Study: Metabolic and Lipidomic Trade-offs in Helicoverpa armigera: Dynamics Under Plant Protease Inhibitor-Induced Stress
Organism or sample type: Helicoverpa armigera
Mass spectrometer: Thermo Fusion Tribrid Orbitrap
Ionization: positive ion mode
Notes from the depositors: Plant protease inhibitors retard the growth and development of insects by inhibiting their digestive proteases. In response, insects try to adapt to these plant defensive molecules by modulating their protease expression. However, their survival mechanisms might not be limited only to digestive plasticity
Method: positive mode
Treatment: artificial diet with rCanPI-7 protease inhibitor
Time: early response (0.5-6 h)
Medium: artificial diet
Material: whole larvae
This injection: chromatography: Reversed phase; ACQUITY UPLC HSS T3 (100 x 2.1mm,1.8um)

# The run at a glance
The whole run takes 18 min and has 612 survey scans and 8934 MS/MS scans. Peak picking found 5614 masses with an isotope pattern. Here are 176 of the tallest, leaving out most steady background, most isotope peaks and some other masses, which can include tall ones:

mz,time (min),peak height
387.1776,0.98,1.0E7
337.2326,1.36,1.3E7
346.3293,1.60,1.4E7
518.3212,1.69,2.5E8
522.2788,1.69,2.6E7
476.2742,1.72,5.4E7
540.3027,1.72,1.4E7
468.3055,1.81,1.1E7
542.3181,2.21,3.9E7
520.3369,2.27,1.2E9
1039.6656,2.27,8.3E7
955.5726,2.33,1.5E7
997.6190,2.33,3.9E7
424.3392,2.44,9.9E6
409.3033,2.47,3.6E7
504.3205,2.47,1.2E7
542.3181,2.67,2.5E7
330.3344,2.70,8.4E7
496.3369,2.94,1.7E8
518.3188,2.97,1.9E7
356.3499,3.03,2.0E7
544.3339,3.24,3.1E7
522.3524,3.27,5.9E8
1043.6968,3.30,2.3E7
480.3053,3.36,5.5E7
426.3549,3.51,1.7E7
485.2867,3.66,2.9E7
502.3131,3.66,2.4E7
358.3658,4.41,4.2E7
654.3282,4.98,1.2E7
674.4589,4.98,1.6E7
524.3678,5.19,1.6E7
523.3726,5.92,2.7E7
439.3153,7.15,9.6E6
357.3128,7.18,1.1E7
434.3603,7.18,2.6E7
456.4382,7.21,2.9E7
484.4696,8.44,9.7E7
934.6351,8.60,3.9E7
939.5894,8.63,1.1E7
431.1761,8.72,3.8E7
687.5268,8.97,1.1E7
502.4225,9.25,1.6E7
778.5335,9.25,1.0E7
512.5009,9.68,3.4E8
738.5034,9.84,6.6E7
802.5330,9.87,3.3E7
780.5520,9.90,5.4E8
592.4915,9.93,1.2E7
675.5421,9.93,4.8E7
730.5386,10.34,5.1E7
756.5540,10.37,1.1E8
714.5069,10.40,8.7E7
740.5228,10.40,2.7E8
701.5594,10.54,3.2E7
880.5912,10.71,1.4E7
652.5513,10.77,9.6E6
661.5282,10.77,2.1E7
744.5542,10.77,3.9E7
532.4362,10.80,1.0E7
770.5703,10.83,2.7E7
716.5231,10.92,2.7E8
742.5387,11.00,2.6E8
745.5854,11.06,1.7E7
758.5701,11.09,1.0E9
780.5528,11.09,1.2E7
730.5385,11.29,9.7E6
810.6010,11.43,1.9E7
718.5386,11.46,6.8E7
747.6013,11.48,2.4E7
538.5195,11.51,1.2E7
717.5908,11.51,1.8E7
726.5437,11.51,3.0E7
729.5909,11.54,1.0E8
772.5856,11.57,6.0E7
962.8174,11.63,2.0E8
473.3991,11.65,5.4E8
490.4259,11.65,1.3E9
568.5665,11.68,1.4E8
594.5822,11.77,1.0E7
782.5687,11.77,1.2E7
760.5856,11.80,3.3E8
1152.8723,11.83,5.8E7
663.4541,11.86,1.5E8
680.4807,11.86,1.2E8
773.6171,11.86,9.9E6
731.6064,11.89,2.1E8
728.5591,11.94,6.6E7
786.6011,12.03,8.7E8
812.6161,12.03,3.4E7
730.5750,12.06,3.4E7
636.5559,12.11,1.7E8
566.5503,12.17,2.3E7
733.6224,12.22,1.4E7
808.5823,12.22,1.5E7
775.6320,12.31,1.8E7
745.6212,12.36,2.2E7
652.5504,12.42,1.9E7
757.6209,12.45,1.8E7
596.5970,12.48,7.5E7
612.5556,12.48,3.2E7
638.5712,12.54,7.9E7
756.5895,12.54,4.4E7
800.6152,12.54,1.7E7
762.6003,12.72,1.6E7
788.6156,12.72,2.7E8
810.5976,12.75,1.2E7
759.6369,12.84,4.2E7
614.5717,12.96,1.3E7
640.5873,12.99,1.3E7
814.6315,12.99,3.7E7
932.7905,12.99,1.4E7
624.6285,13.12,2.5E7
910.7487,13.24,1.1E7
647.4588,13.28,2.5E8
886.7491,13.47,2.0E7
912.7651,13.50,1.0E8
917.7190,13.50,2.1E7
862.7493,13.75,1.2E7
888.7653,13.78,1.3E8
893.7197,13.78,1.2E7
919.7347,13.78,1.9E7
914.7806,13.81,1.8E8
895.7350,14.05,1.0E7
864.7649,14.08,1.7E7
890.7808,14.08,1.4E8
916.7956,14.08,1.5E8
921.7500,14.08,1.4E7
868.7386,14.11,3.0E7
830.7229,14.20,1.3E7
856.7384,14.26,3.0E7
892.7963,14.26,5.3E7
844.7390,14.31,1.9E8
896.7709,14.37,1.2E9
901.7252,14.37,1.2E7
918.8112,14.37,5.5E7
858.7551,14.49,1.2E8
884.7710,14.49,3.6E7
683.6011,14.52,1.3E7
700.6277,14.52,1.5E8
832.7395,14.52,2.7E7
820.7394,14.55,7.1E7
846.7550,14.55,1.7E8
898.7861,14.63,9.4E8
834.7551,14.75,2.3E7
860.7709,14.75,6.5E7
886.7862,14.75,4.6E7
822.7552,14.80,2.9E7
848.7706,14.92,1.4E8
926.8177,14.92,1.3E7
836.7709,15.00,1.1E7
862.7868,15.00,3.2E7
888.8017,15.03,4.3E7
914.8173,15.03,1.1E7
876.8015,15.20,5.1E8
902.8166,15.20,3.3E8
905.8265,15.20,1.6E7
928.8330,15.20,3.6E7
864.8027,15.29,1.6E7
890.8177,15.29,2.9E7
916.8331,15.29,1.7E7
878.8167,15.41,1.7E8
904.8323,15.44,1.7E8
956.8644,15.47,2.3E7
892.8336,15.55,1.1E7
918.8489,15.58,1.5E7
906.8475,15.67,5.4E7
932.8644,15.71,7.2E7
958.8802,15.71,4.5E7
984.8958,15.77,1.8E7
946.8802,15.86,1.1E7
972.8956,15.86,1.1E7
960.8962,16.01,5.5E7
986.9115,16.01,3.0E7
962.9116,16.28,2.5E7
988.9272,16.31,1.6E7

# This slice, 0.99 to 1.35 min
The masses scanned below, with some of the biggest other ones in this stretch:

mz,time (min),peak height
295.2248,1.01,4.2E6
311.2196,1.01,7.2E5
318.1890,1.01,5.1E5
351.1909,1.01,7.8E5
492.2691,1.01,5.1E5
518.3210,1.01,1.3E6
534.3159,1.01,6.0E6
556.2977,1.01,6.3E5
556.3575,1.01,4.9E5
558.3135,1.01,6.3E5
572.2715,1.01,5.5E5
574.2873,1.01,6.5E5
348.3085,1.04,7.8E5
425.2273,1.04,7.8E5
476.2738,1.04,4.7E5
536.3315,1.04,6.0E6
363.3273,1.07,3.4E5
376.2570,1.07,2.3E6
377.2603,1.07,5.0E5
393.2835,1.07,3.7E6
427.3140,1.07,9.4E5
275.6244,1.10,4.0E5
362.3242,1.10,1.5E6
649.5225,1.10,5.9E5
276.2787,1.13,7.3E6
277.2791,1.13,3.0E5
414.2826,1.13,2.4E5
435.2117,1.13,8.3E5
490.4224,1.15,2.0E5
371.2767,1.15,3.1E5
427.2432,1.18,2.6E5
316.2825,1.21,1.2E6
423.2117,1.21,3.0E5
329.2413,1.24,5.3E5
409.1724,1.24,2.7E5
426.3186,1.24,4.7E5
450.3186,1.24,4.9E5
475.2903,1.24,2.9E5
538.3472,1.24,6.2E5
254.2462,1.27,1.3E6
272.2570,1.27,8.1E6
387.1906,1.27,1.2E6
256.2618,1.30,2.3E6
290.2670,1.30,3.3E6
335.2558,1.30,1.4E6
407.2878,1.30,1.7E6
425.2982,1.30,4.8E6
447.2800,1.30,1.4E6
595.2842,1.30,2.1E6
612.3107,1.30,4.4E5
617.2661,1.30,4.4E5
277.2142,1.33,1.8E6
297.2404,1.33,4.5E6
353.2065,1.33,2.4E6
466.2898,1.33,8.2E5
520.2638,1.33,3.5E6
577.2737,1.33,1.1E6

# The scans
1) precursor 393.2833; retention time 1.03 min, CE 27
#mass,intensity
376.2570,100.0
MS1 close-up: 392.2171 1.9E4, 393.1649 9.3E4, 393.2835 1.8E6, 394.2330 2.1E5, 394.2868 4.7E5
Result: Best ion formula, uncertain: C21H37N4O3+. This ion alone may not settle the call. Confidence 0.55.
Assigned peaks: m/z 376.2570 C21H34N3O3+ loss of NH3

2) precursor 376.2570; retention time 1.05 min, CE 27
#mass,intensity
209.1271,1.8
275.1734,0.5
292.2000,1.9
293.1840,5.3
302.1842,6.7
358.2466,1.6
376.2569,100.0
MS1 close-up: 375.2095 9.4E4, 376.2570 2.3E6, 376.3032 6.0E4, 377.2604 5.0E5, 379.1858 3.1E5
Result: Elutes with scan 1, which has this ion among its fragments, so it may be a piece formed before the scan. From this scan alone: Likely CC(C)(C)C(=O)Nc1cc(NC(=O)C(C)(C)C)cc(NC(=O)C(C)(C)C)c1 (C21H33N3O3, [M+H]+). Confidence 0.76.
Structure candidates for C21H33N3O3 [M+H]+, most likely first: CC(C)(C)C(=O)Nc1cc(NC(=O)C(C)(C)C)cc(NC(=O)C(C)(C)C)c1 0.76 | not listed 0.24
Assigned peaks: m/z 209.1271 C11H17N2O2+ | m/z 275.1734 C16H23N2O2+ (piece *c1cc(NC(=O)C(C)(C)C)cc(NC(=O)C(C)(C)C)c1) | m/z 292.2000 C16H26N3O2+ (piece *Nc1cc(NC(=O)C(C)(C)C)cc(NC(=O)C(C)(C)C)c1) | m/z 293.1840 C16H25N2O3+ loss of C5H9N | m/z 302.1842 C17H24N3O2+ loss of C4H10O | m/z 358.2466 C21H32N3O2+ loss of H2O | m/z 376.2569 C21H34N3O3+ precursor

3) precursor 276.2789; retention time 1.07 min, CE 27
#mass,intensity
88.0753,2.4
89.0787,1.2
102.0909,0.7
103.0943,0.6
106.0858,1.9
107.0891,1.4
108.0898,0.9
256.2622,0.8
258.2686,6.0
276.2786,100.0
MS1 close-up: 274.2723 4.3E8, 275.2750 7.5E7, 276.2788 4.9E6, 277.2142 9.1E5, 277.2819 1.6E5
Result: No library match. No confident formula. Mass differences fit H2O to 258.2686.

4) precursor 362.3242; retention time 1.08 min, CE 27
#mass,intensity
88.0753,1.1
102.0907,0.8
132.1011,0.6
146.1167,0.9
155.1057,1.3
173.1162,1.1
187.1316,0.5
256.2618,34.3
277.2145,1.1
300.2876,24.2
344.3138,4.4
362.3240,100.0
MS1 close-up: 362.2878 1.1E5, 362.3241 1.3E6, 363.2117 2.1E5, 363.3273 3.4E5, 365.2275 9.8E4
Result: Best ion formula, uncertain: C20H44NO4+. Confidence 0.73.
Assigned peaks: m/z 256.2618 C16H34NO+ | m/z 300.2876 C18H38NO2+ loss of C2H6O2 | m/z 344.3138 C20H42NO3+ loss of H2O | m/z 362.3240 C20H44NO4+ precursor

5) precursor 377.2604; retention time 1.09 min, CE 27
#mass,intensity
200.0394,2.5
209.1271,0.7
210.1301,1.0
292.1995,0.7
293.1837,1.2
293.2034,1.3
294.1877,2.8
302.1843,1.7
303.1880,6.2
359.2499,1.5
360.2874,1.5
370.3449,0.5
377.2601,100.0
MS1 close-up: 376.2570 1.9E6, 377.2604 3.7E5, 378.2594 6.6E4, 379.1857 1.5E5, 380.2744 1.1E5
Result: Best ion formula, uncertain: C21H34N3O3+. What was isolated is the M+1 isotope of that ion.

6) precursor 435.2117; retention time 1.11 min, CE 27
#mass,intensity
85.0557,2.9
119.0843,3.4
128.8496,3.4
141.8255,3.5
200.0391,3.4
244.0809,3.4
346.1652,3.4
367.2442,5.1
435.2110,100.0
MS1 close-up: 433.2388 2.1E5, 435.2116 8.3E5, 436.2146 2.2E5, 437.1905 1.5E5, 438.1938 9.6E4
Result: Best ion formula, uncertain: C22H36KO6+. This ion alone may not settle the call.

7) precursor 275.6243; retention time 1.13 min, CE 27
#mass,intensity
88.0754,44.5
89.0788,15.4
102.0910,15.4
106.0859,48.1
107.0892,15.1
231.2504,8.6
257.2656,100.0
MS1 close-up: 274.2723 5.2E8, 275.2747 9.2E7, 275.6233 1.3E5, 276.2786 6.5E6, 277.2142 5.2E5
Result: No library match. No confident formula. The spectrum may be mixed.

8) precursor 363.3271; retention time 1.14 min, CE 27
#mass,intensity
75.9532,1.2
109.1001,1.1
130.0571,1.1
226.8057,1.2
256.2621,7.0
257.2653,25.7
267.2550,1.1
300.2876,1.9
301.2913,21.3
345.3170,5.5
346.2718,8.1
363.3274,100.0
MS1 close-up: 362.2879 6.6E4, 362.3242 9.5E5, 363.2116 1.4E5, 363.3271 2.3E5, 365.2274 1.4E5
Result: Best ion formula, uncertain: C20H44NO4+. What was isolated is the M+1 isotope of that ion.

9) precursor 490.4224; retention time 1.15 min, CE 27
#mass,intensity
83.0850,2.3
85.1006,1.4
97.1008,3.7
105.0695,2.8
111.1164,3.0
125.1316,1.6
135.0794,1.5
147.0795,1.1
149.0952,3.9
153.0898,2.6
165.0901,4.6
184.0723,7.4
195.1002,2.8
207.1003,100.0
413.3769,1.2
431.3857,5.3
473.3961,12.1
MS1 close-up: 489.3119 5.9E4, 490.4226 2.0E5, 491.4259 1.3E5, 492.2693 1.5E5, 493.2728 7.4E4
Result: Tentative: alpha-TOCHOPHERYL ACETATE (C31H52O3, [M+NH4]+), CC(=O)Oc1c(C)c(C)c2c(c1C)CCC(C)(CCCC(C)CCCC(C)CCCC(C)C)O2, or a close isomer. The spectrum does not place double bonds or branches.
Assigned peaks: m/z 83.0850 C6H11+ | m/z 85.1006 C6H13+ | m/z 97.1008 C7H13+ | m/z 111.1164 C8H15+ | m/z 125.1316 C9H17+ | m/z 135.0794 C9H11O+ | m/z 147.0795 C10H11O+ | m/z 149.0952 C10H13O+ | m/z 153.0898 C9H13O2+ | m/z 165.0901 C10H13O2+ | m/z 195.1002 C11H15O3+ | m/z 207.1003 C12H15O3+ | m/z 431.3857 C29H51O2+ loss of C2H5NO

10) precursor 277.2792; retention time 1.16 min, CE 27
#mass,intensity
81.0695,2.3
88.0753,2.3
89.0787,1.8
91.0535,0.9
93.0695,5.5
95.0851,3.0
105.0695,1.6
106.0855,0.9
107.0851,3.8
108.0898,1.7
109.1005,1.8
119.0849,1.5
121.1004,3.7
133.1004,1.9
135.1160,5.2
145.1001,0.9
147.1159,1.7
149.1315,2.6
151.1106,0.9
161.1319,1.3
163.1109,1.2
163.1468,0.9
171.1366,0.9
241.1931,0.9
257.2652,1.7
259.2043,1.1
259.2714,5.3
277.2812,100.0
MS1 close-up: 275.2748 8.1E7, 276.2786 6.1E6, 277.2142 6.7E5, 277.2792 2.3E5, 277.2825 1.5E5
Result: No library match. No confident formula. The spectrum may be mixed.

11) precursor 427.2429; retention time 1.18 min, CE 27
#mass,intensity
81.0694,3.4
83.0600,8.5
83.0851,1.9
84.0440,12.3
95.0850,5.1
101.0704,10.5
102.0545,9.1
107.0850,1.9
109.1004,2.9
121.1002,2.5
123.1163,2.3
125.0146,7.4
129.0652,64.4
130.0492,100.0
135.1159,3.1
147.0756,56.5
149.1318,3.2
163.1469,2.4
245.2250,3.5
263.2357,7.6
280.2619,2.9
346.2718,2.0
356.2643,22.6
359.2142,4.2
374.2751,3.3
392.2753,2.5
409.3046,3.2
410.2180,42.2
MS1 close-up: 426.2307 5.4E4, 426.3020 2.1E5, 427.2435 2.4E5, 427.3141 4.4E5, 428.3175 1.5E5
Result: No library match. Tentative formulas, best first: C21H35N2O7+, score 0.78. Under C21H35N2O7+: fragment formulas: 410.2180 C21H32NO7+, 359.2142 C17H31N2O6+, 263.2357 C18H31O+, 147.0756 C5H11N2O3+, 130.0492 C5H8NO3+, 129.0652 C5H9N2O2+, 102.0545 C4H8NO2+, 101.0704 C4H9N2O+, 95.0850 C7H11+, 84.0440 C4H6NO+, 83.0600 C4H7N2+. The spectrum may be mixed.

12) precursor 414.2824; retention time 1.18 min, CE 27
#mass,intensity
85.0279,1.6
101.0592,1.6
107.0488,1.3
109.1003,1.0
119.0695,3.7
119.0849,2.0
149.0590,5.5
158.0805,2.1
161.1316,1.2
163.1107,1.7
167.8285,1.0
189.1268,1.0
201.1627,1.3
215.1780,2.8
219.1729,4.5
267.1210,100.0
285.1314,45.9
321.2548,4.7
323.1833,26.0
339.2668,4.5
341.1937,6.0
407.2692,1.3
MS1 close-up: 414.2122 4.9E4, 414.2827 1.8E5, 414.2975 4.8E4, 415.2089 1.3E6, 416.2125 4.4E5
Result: Ion formula C22H40NO6+; adduct and structure open. Some main peaks are unassigned, so the spectrum may be mixed.

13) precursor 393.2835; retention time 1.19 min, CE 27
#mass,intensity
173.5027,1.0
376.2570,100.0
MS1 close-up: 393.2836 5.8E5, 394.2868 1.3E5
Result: Comes out with scan 2, and the two masses fit one molecule, C21H33N3O3, as [M+H]+ there and [M+NH4]+ here. So this ion is probably C21H37N4O3+.
Assigned peaks: m/z 376.2570 C21H34N3O3+ loss of NH3

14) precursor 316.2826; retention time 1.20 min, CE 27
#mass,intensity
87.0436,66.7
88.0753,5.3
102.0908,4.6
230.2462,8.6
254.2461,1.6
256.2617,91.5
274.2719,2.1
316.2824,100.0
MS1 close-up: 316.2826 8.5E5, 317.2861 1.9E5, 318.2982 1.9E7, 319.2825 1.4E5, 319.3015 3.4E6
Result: Tentatively 2-[dodecyl(2-hydroxyethyl)amino]ethyl acetate, CCCCCCCCCCCCN(CCO)CCOC(C)=O or a related isomer (C18H37NO3, [M+H]+). Confidence 0.59.
Assigned peaks: m/z 87.0436 C4H7O2+ | m/z 88.0753 C4H10NO+ | m/z 102.0908 C5H12NO+ | m/z 230.2462 C14H32NO+ loss of C4H6O2 | m/z 256.2617 C16H34NO+ loss of C2H4O2 | m/z 316.2824 C18H38NO3+ precursor

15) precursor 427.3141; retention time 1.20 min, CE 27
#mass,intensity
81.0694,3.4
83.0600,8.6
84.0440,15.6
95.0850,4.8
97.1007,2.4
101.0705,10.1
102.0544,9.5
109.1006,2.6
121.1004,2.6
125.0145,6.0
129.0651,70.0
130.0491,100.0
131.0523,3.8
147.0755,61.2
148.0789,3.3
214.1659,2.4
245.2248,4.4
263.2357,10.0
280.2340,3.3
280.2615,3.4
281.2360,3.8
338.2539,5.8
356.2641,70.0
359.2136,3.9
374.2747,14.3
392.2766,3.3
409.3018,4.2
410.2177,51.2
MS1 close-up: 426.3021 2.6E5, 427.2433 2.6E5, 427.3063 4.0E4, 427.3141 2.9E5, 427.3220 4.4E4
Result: Ion C23H43N2O5+, likely [M+H]+ of C23H42N2O5; structure open. Confidence 0.90.
Assigned peaks: m/z 83.0600 C4H7N2+ | m/z 84.0440 C4H6NO+ | m/z 95.0850 C7H11+ | m/z 101.0705 C4H9N2O+ | m/z 102.0544 C4H8NO2+ | m/z 129.0651 C5H9N2O2+ | m/z 130.0491 C5H8NO3+ | m/z 147.0755 C5H11N2O3+ | m/z 245.2248 C18H29+ | m/z 263.2357 C18H31O+ | m/z 409.3018 C23H41N2O4+ loss of H2O

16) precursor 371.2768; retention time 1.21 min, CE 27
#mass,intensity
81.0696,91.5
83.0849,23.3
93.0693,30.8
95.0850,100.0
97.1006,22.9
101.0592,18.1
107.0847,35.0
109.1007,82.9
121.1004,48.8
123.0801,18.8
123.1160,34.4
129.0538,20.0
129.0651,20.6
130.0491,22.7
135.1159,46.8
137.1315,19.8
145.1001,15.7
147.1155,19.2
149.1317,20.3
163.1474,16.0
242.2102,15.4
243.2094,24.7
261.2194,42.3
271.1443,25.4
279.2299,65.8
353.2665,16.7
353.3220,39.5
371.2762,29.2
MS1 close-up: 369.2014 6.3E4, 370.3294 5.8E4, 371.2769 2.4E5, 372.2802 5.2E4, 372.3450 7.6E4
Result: Best ion formula, uncertain: C21H39O5+. Confidence 0.77.
Assigned peaks: m/z 81.0696 C6H9+ | m/z 83.0849 C6H11+ | m/z 93.0693 C7H9+ | m/z 95.0850 C7H11+ | m/z 97.1006 C7H13+ | m/z 101.0592 C5H9O2+ | m/z 107.0847 C8H11+ | m/z 109.1007 C8H13+ | m/z 121.1004 C9H13+ | m/z 123.0801 C8H11O+ | m/z 123.1160 C9H15+ | m/z 129.0538 C6H9O3+ | m/z 135.1159 C10H15+ | m/z 137.1315 C10H17+ | m/z 145.1001 C11H13+ | m/z 147.1155 C11H15+ | m/z 149.1317 C11H17+ | m/z 163.1474 C12H19+ | m/z 243.2094 C18H27+ | m/z 261.2194 C18H29O+ | m/z 279.2299 C18H31O2+ loss of C3H8O3 | m/z 353.2665 C21H37O4+ loss of H2O | m/z 371.2762 C21H39O5+ precursor

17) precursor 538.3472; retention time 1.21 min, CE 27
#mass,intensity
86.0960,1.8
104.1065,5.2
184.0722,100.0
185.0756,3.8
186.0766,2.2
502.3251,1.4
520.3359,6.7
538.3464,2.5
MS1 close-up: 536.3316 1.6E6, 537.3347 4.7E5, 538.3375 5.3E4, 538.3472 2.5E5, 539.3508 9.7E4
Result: Ion C26H53NO8P+, likely [M+H]+ of C26H52NO8P; structure open. Confidence 0.97.
Assigned peaks: m/z 104.1065 C5H14NO+ | m/z 184.0722 C5H15NO4P+ | m/z 520.3359 C26H51NO7P+ loss of H2O | m/z 538.3464 C26H53NO8P+ precursor

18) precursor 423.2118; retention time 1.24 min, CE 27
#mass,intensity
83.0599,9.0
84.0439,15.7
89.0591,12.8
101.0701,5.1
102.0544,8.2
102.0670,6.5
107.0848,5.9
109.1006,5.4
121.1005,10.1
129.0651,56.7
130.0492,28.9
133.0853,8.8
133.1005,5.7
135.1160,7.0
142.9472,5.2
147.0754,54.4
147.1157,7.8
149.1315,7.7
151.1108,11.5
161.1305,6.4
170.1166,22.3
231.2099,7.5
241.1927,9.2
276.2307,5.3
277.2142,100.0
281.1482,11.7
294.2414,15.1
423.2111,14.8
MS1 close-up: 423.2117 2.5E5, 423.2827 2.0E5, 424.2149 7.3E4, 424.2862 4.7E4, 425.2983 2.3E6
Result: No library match. Tentative formulas, best first: C21H31N2O7+, score 0.23. Fragments with one fitting formula: 149.1315 C11H17+, 147.1157 C11H15+, 135.1160 C10H15+, 133.1005 C10H13+, 130.0492 C5H8NO3+, 121.1005 C9H13+, 109.1006 C8H13+, 107.0848 C8H11+, 102.0544 C4H8NO2+, 101.0701 C4H9N2O+, 89.0591 C4H9O2+, 84.0439 C4H6NO+, 83.0599 C4H7N2+. Commonly read as 84.0439 (glutamate or glutamine fragment), though other structures fit.

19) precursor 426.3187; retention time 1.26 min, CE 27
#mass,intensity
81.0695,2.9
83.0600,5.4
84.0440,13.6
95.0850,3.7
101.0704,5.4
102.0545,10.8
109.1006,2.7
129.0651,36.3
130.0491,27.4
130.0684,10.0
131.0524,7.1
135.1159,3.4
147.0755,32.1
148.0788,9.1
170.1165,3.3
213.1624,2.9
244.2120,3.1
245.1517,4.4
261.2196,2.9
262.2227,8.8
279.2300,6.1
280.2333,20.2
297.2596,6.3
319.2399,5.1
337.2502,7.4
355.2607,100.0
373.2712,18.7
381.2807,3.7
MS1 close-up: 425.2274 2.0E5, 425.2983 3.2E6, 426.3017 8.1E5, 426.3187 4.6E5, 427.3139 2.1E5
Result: Ion formula C24H44NO5+; adduct and structure open. This scan alone may not settle the call. Confidence 0.97. The spectrum may be mixed.
Assigned peaks: m/z 279.2300 C18H31O2+ | m/z 337.2502 C24H33O+ | m/z 355.2607 C24H35O2+ | m/z 373.2712 C24H37O3+ loss of 2 H2O + NH3

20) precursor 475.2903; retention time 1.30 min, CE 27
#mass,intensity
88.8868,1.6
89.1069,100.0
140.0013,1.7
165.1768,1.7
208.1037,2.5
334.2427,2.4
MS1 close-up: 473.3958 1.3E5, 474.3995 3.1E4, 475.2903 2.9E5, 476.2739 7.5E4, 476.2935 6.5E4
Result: Best ion formula, uncertain: C22H44NaO9+. This ion alone may not settle the call. Some main peaks are unassigned, so the spectrum may be mixed.

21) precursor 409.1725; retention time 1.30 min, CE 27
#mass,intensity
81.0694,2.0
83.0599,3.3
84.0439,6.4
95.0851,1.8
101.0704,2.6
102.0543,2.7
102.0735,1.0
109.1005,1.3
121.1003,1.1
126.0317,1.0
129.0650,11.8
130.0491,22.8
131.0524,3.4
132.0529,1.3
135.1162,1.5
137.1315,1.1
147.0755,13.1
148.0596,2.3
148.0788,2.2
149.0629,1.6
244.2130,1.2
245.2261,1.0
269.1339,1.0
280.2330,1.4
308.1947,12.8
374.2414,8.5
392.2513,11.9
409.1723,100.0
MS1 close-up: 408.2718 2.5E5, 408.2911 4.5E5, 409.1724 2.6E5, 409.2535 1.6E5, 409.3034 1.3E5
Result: Best ion formula, uncertain: C21H26N2NaO5+. This ion alone may not settle the call. Confidence 0.72. The spectrum may be mixed.
Assigned peaks: m/z 81.0694 C6H9+ | m/z 83.0599 C4H7N2+ | m/z 84.0439 C4H6NO+ | m/z 95.0851 C7H11+ | m/z 101.0704 C4H9N2O+ | m/z 102.0543 C4H8NO2+ | m/z 109.1005 C8H13+ | m/z 121.1003 C9H13+ | m/z 126.0317 C7H5NNa+ | m/z 129.0650 C5H9N2O2+ | m/z 130.0491 C5H8NO3+ | m/z 135.1162 C10H15+ | m/z 137.1315 C10H17+ | m/z 147.0755 C5H11N2O3+ | m/z 148.0596 C5H10NO4+ | m/z 409.1723 C21H26N2NaO5+ precursor

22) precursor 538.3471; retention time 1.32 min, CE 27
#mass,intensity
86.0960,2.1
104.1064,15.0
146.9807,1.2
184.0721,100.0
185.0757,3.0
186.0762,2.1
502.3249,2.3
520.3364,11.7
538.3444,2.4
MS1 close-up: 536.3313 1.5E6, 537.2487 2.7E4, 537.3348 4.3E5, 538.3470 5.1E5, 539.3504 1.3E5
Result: Ion C26H53NO8P+, likely [M+H]+ of C26H52NO8P; structure open. Confidence 0.97.
Assigned peaks: m/z 104.1064 C5H14NO+ | m/z 184.0721 C5H15NO4P+ | m/z 520.3364 C26H51NO7P+ loss of H2O | m/z 538.3444 C26H53NO8P+ precursor

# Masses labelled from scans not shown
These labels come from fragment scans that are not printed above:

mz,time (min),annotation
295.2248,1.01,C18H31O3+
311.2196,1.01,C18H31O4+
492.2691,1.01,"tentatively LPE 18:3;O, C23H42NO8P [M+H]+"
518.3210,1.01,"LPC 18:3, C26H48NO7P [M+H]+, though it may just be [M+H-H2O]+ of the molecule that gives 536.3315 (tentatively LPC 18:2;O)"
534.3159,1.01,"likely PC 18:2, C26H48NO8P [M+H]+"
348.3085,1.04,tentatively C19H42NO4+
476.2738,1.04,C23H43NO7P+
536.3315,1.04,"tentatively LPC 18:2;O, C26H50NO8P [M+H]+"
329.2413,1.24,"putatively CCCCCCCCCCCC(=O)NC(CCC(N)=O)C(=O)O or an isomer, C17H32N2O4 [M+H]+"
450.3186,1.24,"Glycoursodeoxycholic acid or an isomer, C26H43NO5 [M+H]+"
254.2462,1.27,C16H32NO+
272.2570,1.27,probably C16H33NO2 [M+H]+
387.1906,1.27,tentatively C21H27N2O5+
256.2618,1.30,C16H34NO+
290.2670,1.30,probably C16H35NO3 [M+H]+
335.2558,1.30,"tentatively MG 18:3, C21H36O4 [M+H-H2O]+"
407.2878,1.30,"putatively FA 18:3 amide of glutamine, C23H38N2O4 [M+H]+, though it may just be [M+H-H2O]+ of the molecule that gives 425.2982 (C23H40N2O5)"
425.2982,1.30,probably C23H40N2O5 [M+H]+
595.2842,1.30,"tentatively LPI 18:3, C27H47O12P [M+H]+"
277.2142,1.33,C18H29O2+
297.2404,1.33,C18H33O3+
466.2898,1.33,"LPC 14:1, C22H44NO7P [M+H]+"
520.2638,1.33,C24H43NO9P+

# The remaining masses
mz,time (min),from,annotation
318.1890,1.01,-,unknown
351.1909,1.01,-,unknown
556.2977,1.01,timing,probably [M+Na]+ of the molecule that gives 534.3159 (likely PC 18:2)
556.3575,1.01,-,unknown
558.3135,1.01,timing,probably [M+Na]+ of the molecule that gives 536.3315 (tentatively LPC 18:2;O)
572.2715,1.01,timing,probably [M+K]+ of the molecule that gives 534.3159 (likely PC 18:2)
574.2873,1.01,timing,probably [M+K]+ of the molecule that gives 536.3315 (tentatively LPC 18:2;O)
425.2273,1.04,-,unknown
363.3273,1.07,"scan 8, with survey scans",probably an isotope peak of 362.3242
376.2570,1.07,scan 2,"likely CC(C)(C)C(=O)Nc1cc(NC(=O)C(C)(C)C)cc(NC(=O)C(C)(C)C)c1, C21H33N3O3 [M+H]+, usually a lab contaminant"
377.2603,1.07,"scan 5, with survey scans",probably an isotope peak of 376.2570
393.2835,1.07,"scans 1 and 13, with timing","probably [M+NH4]+ of the molecule that gives 376.2570 (C21H33N3O3), usually a lab contaminant"
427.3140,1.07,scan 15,probably C23H42N2O5 [M+H]+
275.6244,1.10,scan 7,unknown
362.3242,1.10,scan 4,tentatively C20H44NO4+
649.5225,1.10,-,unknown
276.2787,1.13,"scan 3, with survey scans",probably an isotope peak of 274.2723
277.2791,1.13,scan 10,unknown
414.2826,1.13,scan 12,probably C22H40NO6+ (the spectrum may be mixed)
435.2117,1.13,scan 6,tentatively C22H36KO6+
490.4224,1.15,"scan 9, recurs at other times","tentatively alpha-TOCHOPHERYL ACETATE or an isomer, C31H52O3 [M+NH4]+ (perhaps background, or a peak's tail)"
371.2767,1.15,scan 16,tentatively C21H39O5+
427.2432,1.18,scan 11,unknown
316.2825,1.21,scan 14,"tentatively 2-[dodecyl(2-hydroxyethyl)amino]ethyl acetate or an isomer, C18H37NO3 [M+H]+, usually a lab contaminant"
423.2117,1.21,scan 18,unknown
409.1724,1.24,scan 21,tentatively C21H26N2NaO5+ (the spectrum may be mixed)
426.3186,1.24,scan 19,probably C24H44NO5+ (the spectrum may be mixed)
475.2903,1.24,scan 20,tentatively C22H44NaO9+ (the spectrum may be mixed)
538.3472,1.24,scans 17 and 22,probably C26H52NO8P [M+H]+
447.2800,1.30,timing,probably [M+Na]+ of the molecule that gives 425.2982 (C23H40N2O5)
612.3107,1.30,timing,probably [M+NH4]+ of the molecule that gives 595.2842 (tentatively LPI 18:3)
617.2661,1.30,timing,probably [M+Na]+ of the molecule that gives 595.2842 (tentatively LPI 18:3)
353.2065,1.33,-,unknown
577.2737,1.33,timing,probably [M+H-H2O]+ of the molecule that gives 595.2842 (tentatively LPI 18:3)

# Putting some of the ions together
- At 1.01 min, 3 masses probably come from one molecule, likely PC 18:2 (C26H48NO8P): 534.3159 [M+H]+, 556.2977 [M+Na]+ and 572.2715 [M+K]+.
- At 1.04 min, 3 masses probably come from one molecule, tentatively LPC 18:2;O (C26H50NO8P): 536.3315 [M+H]+, 558.3135 [M+Na]+ and 574.2873 [M+K]+.
- At 1.07 min, 2 masses probably come from one molecule, likely CC(C)(C)C(=O)Nc1cc(NC(=O)C(C)(C)C)cc(NC(=O)C(C)(C)C)c1 (C21H33N3O3), usually a lab contaminant: 376.2570 [M+H]+ and 393.2835 [M+NH4]+.
- At 1.30 min, 4 masses probably come from one molecule, tentatively LPI 18:3 (C27H47O12P): 595.2842 [M+H]+, 617.2661 [M+Na]+, 612.3107 [M+NH4]+ and 577.2737 [M+H-H2O]+.
- At 1.30 min, 2 masses probably come from one molecule, C23H40N2O5: 425.2982 [M+H]+ and 447.2800 [M+Na]+.